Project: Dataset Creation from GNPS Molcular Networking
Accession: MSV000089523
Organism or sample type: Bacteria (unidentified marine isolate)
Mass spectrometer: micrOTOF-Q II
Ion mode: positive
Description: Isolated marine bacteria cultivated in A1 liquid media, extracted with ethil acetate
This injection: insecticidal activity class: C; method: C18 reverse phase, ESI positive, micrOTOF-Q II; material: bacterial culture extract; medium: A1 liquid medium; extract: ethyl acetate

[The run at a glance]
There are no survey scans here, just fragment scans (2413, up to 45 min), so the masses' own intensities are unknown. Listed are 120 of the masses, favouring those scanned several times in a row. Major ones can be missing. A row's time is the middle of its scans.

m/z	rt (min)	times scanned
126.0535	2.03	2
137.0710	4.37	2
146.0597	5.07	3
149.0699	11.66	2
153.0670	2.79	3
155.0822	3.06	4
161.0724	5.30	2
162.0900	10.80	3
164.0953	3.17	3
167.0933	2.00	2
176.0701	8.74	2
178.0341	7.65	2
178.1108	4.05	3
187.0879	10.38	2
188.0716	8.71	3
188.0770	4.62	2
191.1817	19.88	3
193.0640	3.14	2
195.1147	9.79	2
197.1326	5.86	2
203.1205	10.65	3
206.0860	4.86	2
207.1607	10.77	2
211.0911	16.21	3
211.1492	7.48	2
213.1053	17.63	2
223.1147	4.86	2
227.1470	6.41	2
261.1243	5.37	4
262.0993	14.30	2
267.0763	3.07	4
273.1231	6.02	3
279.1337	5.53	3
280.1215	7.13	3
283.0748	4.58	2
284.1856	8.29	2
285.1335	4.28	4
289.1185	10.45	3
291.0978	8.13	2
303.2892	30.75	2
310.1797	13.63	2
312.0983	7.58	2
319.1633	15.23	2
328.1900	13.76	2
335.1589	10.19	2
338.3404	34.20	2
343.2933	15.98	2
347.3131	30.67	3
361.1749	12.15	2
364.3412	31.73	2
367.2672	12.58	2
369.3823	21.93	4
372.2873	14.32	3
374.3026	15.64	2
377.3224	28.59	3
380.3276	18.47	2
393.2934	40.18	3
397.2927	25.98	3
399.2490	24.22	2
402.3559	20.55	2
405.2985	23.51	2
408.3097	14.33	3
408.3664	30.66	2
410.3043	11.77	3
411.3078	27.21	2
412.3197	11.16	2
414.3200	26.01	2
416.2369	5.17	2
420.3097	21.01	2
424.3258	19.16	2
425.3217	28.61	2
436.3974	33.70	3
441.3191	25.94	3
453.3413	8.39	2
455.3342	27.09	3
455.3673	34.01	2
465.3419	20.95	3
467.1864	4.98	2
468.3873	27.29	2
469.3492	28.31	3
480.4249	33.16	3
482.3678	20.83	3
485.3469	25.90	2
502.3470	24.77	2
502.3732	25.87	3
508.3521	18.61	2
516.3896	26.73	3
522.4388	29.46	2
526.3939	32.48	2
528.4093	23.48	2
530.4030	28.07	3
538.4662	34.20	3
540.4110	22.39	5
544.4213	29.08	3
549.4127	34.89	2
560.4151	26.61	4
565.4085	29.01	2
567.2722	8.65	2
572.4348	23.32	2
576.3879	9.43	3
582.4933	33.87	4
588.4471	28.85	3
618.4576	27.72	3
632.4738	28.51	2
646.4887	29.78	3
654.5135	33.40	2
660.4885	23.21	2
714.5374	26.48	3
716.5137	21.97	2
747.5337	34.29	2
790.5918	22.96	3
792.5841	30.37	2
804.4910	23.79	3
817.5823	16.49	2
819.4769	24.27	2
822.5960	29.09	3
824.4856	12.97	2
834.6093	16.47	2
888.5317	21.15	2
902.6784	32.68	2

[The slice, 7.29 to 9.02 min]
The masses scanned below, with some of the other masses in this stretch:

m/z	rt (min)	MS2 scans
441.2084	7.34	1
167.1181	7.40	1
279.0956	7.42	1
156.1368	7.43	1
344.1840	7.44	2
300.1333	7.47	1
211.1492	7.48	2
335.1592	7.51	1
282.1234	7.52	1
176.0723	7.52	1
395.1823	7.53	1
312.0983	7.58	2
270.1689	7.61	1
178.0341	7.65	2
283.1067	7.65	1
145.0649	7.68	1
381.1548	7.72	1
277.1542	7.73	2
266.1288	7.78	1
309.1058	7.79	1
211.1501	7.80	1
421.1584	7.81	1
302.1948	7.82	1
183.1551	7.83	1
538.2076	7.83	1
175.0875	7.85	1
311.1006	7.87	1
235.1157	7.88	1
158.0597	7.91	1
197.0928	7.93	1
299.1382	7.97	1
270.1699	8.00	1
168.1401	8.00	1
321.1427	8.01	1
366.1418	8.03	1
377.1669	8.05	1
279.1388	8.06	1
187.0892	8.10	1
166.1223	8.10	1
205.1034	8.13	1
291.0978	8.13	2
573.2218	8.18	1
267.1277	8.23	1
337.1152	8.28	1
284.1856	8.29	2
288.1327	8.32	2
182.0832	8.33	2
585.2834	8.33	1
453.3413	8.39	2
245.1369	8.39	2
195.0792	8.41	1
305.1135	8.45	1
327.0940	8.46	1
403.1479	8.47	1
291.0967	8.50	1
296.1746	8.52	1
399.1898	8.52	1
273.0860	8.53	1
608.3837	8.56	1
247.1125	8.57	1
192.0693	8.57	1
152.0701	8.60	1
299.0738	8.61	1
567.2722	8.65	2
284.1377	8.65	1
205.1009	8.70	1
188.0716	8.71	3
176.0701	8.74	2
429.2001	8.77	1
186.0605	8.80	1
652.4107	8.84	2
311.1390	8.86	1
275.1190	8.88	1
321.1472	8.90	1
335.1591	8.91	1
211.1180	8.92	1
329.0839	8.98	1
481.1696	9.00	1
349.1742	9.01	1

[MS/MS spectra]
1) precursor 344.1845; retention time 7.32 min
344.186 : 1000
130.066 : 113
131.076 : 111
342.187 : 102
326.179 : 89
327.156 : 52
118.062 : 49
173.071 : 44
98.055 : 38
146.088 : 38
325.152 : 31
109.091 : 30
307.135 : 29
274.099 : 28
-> Precursor loses NH3 to 327.156.

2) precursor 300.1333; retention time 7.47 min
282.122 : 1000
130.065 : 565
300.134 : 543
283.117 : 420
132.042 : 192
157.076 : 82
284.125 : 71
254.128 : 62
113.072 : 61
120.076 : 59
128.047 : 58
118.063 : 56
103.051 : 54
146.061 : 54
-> Ion C16H18N3O3+, likely [M+H]+ of C16H17N3O3; structure open.
Chance of each structure for C16H17N3O3 [M+H]+: O=C1C2CC3(O)c4ccccc4NC3N2C(=O)C2CCCN12 (0.48); none of these (0.52)
Fragment ions: 300.134: precursor; 282.122: C16H16N3O2+; 254.128: C15H16N3O+; 157.076: C10H9N2+; 132.042: C8H6NO+; 130.065: C9H8N+; 128.047: C9H6N+; 120.076: C3H10N3O2+; 118.063: C8H8N+; 113.072: C5H9N2O+; 103.051: C3H7N2O2+

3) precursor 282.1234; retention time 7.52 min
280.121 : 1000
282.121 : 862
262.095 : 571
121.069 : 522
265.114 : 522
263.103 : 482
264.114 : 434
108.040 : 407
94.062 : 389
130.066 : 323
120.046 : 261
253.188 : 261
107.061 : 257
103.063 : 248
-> Tentative composition C16H16N3O2+.

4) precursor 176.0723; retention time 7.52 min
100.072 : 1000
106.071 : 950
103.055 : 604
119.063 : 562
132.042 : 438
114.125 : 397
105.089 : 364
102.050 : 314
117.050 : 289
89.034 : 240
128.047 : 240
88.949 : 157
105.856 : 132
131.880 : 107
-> Unassigned.

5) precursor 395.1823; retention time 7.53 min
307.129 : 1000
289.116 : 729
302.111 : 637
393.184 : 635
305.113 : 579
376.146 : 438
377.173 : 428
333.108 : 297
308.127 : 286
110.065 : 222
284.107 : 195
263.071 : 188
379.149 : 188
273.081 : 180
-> Precursor loses H2O to 377.173. Tentative formulas, best first: C19H27N2O7+ 0.61. Top candidate: [M+H]+ of C19H26N2O7. If C19H27N2O7+: assigned product ions: 379.149 C18H23N2O7+, 377.173 C19H25N2O6+, 333.108 C16H17N2O6+, 307.129 C15H19N2O5+, 305.113 C15H17N2O5+, 289.116 C15H17N2O4+, 263.071 C17H11O3+.

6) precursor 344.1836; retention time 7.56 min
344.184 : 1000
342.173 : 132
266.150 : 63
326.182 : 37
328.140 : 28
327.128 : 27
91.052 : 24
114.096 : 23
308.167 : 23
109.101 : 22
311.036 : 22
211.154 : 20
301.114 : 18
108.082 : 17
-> By mass alone: 109.101 C8H13+, 108.082 C7H10N+.

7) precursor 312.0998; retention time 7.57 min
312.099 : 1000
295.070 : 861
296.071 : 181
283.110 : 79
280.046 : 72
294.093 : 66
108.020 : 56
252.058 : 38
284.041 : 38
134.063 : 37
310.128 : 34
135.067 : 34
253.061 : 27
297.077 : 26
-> Precursor loses NH3 to 295.070. Tentative formulas, best first: C13H18N3O4S+ 0.25.

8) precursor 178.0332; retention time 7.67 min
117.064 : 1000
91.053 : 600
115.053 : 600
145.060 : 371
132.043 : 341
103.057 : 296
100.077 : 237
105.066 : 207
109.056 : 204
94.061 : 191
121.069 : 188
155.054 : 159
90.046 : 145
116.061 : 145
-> No confident match or formula.

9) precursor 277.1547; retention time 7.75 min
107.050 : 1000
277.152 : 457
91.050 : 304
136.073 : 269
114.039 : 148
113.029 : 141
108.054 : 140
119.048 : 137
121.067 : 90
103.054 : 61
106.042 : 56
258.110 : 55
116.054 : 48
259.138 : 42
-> [M+H]+ of C15H20N2O3; probably Cyclo(Tyr-Leu), CC(C)CC1NC(=O)C(Cc2ccc(O)cc2)NC1=O or a near isomer. Class: Carboxylic acids and derivatives.
Chance of each structure for C15H20N2O3 [M+H]+: Cyclo(Tyr-Leu), CC(C)CC1NC(=O)C(Cc2ccc(O)cc2)NC1=O (0.42); CCC(C)C1NC(=O)C(Cc2ccc(O)cc2)NC1=O (0.14); none of these (0.44)
Fragment ions: 277.152: precursor; 136.073: C8H10NO+; 119.048: C8H7O+; 107.050: C7H7O+; 103.054: C8H7+; 91.050: C2H7N2O2+

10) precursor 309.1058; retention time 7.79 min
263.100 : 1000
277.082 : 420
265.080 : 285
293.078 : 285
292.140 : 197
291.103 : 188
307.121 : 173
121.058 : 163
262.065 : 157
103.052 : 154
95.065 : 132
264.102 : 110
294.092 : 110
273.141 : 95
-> Precursor loses CH2O2 to 263.100. Tentative formulas, best first: C14H17N2O6+ 0.28.

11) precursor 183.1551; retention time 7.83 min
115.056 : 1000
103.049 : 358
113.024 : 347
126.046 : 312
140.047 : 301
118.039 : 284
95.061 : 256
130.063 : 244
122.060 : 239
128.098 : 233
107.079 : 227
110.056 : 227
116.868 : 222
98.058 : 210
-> No confident match or formula.

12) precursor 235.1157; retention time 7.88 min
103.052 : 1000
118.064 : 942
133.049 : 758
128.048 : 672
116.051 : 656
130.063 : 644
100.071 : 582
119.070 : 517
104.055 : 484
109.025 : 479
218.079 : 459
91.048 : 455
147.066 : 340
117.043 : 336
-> The ion at 118.064 would be the monomer if this is a proton-bound dimer.

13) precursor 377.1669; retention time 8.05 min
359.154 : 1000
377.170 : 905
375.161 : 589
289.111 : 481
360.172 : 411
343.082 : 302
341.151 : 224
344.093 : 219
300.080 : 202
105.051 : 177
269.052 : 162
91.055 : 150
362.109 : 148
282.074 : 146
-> Precursor loses H2O to 359.154.

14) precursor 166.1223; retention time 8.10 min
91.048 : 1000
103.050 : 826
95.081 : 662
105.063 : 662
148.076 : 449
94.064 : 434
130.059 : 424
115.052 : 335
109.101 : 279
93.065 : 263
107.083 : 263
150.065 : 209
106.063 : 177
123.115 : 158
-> The ion is C10H16NO+. Some main peaks are unassigned, so the spectrum may be mixed.

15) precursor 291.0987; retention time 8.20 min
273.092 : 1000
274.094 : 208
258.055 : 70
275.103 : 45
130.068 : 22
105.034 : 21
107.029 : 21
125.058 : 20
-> Tentative formulas, best first: C14H16ClN4O+ 0.11.

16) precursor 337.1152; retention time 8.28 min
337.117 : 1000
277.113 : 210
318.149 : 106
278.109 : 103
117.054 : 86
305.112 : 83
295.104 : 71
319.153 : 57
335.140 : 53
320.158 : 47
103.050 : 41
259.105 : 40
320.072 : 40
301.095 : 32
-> Precursor loses 2 H2O to 301.095, C2H2O to 295.104. By mass alone: 117.054 C5H9O3+.

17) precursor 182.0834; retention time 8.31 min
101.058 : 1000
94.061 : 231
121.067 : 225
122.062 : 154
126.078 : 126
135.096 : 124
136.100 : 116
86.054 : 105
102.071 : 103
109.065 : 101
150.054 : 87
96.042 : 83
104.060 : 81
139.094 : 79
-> Precursor loses C2H4O2 to 122.062. Tentative formulas, best first: C9H12NO3+ 0.10.

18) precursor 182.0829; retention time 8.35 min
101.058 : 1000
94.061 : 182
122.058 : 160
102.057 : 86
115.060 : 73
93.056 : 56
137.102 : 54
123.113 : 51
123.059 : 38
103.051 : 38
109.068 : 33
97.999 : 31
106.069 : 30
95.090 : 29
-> Tentative formulas, best first: C9H12NO3+ 0.24.

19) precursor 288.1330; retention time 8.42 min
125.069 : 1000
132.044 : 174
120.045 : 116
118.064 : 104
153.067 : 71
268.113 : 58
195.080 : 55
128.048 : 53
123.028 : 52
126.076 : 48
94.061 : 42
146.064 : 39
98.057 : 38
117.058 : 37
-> Tentative composition C15H18N3O3+.
Fragment ions: 195.080: C14H11O+; 153.067: C7H9N2O2+; 132.044: C8H6NO+; 128.048: C9H6N+; 125.069: C6H9N2O+; 120.045: C7H6NO+; 118.064: C8H8N+

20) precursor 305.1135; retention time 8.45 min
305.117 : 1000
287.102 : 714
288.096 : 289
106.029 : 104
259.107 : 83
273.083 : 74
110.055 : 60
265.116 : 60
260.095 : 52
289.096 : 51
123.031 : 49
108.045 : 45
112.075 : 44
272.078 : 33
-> Precursor loses H2O to 287.102, CH4O to 273.083, CH2O2 to 259.107.

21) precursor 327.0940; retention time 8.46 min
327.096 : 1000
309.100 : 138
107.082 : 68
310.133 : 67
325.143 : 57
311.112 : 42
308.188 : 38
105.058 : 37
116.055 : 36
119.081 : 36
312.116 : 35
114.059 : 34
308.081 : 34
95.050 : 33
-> No confident match or formula.

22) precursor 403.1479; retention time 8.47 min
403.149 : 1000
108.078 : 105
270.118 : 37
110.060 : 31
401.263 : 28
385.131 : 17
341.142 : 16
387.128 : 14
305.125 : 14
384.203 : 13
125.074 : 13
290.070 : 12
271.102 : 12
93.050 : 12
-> Precursor loses C5H8O4 to 271.102.

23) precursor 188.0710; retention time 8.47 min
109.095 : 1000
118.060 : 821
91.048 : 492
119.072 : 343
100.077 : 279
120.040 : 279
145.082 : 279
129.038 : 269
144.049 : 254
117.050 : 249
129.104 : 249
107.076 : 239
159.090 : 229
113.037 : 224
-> Precursor loses C2H5NO2 to 113.037. By mass alone: 100.077 C5H10NO+.

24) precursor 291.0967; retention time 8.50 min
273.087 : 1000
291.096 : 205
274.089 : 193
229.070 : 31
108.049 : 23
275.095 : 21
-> Ion C14H15N2O5+, likely [M+H]+ of C14H14N2O5; structure open.
Fragment ions: 291.096: precursor; 273.087: C14H13N2O4+

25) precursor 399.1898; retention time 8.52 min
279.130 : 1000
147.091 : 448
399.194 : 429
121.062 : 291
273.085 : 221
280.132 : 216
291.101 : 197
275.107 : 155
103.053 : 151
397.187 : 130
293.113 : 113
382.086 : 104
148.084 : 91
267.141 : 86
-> Tentative formulas, best first: C22H27N2O5+ 0.13.

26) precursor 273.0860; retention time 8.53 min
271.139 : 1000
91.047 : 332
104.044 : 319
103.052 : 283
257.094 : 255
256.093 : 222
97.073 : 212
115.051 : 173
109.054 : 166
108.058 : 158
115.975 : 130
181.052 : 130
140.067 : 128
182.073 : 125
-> Tentative composition C14H13N2O4+. This ion alone may not settle the call. Some main peaks are unassigned, so the spectrum may be mixed.

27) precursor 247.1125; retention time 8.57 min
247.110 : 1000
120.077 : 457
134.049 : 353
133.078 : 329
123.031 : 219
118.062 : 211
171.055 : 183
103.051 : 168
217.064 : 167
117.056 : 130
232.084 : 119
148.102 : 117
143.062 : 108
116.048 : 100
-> No annotation.

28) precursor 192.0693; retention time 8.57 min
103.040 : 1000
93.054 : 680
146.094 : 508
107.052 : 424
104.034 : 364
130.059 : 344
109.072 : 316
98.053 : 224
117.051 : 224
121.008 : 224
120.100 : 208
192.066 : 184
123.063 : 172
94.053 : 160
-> Tentative formulas, best first: C7H14NO3S+ 0.66. Top candidate: [M+H]+ of C7H13NO3S. If C7H14NO3S+: peaks explained: 120.100 C5H14NO2+, 107.052 C4H11OS+, 104.034 C3H6NO3+, 103.040 C4H7O3+, 93.054 C3H9O3+.

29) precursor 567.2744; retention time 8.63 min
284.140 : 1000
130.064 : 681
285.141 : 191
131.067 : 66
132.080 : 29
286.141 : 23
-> The ion is C32H35N6O4+. Class: Carboxylic acids and derivatives.
Fragment ions: 130.064: C9H8N+

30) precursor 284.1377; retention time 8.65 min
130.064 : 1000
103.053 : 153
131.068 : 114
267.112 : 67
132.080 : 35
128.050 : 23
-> Putatively cyclo(L-Trp-L-Pro) (C16H17N3O2, [M+H]+): c1ccc2[nH]cc(CC3NC(=O)C4CCCN4C3=O)c2c1. Belongs to Organic acids and derivatives / Carboxylic acids and derivatives.
Fragment ions: 132.080: C9H10N+; 130.064: C9H8N+ indolylmethyl (quinolinium); 103.053: C8H7+

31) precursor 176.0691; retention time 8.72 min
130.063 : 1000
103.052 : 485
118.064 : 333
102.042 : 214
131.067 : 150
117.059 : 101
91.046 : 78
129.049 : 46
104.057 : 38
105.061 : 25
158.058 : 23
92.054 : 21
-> Ion C10H10NO2+, likely [M+H]+ of C10H9NO2; structure open.
Fragment ions: 130.063: C9H8N+; 118.064: C8H8N+

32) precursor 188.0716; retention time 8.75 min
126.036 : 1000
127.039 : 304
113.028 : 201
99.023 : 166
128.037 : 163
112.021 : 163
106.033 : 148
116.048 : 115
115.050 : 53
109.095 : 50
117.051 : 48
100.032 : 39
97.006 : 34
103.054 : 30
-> Tentative formulas, best first: C8H11FNO3+ 0.94. Top candidate: [M+H]+ of C8H10FNO3. If C8H11FNO3+: assigned ions: 126.036 C6H5FNO+, 116.048 C8H6N+.

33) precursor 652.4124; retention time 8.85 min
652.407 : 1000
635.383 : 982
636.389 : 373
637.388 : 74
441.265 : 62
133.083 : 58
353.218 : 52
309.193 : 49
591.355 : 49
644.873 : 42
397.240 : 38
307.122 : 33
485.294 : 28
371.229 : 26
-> Precursor loses NH3 to 635.383. Tentative formulas, best first: C34H58N3O9+ 0.15; C41H54N3O4+ 0.13.

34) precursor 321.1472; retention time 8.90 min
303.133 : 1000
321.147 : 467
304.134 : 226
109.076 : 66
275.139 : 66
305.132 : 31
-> Precursor loses H2O to 303.133. Tentative formulas, best first: C14H26O6P+ 0.50; C16H21N2O5+ 0.48.

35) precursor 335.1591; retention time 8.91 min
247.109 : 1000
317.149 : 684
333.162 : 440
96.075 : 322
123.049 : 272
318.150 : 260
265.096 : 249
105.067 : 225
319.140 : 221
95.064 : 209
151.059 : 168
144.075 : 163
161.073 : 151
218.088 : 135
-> Precursor loses H2O to 317.149.

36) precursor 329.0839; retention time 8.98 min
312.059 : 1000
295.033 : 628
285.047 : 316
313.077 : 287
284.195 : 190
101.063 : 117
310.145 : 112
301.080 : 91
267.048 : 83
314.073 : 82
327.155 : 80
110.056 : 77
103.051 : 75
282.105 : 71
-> Tentative formulas, best first: C13H12F3N4O3+ 0.20; C8H18N4O8P+ 0.13.

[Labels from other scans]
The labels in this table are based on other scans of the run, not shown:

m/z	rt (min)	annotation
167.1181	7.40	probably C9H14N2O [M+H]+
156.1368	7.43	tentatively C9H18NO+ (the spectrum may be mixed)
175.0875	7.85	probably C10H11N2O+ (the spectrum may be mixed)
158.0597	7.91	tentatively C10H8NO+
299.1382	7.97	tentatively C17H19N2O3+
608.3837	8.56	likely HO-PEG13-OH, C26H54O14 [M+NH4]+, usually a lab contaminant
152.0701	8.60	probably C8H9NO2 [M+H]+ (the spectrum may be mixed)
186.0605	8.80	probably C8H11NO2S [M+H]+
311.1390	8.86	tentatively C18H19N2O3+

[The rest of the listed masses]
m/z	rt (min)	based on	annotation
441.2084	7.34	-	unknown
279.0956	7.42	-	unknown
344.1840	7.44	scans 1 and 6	unknown
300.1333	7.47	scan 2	probably C16H17N3O3 [M+H]+
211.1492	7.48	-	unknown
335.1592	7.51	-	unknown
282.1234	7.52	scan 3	tentatively C16H16N3O2+
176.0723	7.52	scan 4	unknown
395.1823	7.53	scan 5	unknown
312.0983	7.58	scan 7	unknown
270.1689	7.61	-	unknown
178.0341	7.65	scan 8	unknown
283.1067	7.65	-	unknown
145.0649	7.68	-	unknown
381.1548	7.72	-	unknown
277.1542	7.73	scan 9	likely Cyclo(Tyr-Leu) or an isomer, C15H20N2O3 [M+H]+
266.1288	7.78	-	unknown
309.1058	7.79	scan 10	unknown
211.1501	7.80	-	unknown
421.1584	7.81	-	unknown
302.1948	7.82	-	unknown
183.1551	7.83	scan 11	unknown
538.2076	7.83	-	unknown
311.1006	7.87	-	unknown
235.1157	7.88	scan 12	unknown
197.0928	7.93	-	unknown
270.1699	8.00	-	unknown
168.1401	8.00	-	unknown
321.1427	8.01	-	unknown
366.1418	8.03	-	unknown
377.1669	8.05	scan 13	unknown
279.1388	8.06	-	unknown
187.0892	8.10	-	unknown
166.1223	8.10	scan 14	probably C10H16NO+ (the spectrum may be mixed)
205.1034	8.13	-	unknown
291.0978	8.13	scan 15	unknown
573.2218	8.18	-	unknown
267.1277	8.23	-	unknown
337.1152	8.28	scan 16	unknown
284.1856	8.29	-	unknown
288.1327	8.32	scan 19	tentatively C15H18N3O3+
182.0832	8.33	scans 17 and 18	unknown
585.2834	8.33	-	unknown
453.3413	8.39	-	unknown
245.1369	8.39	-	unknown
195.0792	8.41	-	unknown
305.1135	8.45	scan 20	unknown
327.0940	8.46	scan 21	unknown
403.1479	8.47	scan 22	unknown
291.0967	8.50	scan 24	probably C14H14N2O5 [M+H]+
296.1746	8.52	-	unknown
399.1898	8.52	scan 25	unknown
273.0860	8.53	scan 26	tentatively C14H13N2O4+ (the spectrum may be mixed)
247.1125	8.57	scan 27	unknown
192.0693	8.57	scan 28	unknown
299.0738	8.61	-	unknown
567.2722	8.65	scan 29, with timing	probably [2M+H]+ of the molecule that gives 284.1377 (putatively cyclo(L-Trp-L-Pro))
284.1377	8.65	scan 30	putatively cyclo(L-Trp-L-Pro), C16H17N3O2 [M+H]+
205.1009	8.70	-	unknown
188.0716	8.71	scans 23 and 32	unknown
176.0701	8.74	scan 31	probably C10H9NO2 [M+H]+
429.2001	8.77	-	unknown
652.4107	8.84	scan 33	unknown
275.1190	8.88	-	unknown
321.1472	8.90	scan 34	unknown
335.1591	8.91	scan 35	unknown
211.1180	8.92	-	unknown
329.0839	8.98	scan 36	unknown
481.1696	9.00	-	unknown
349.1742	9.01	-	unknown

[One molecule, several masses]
- At 8.65 min, 2 masses probably come from one molecule, putatively cyclo(L-Trp-L-Pro) (C16H17N3O2): 284.1377 [M+H]+ and 567.2722 [2M+H]+.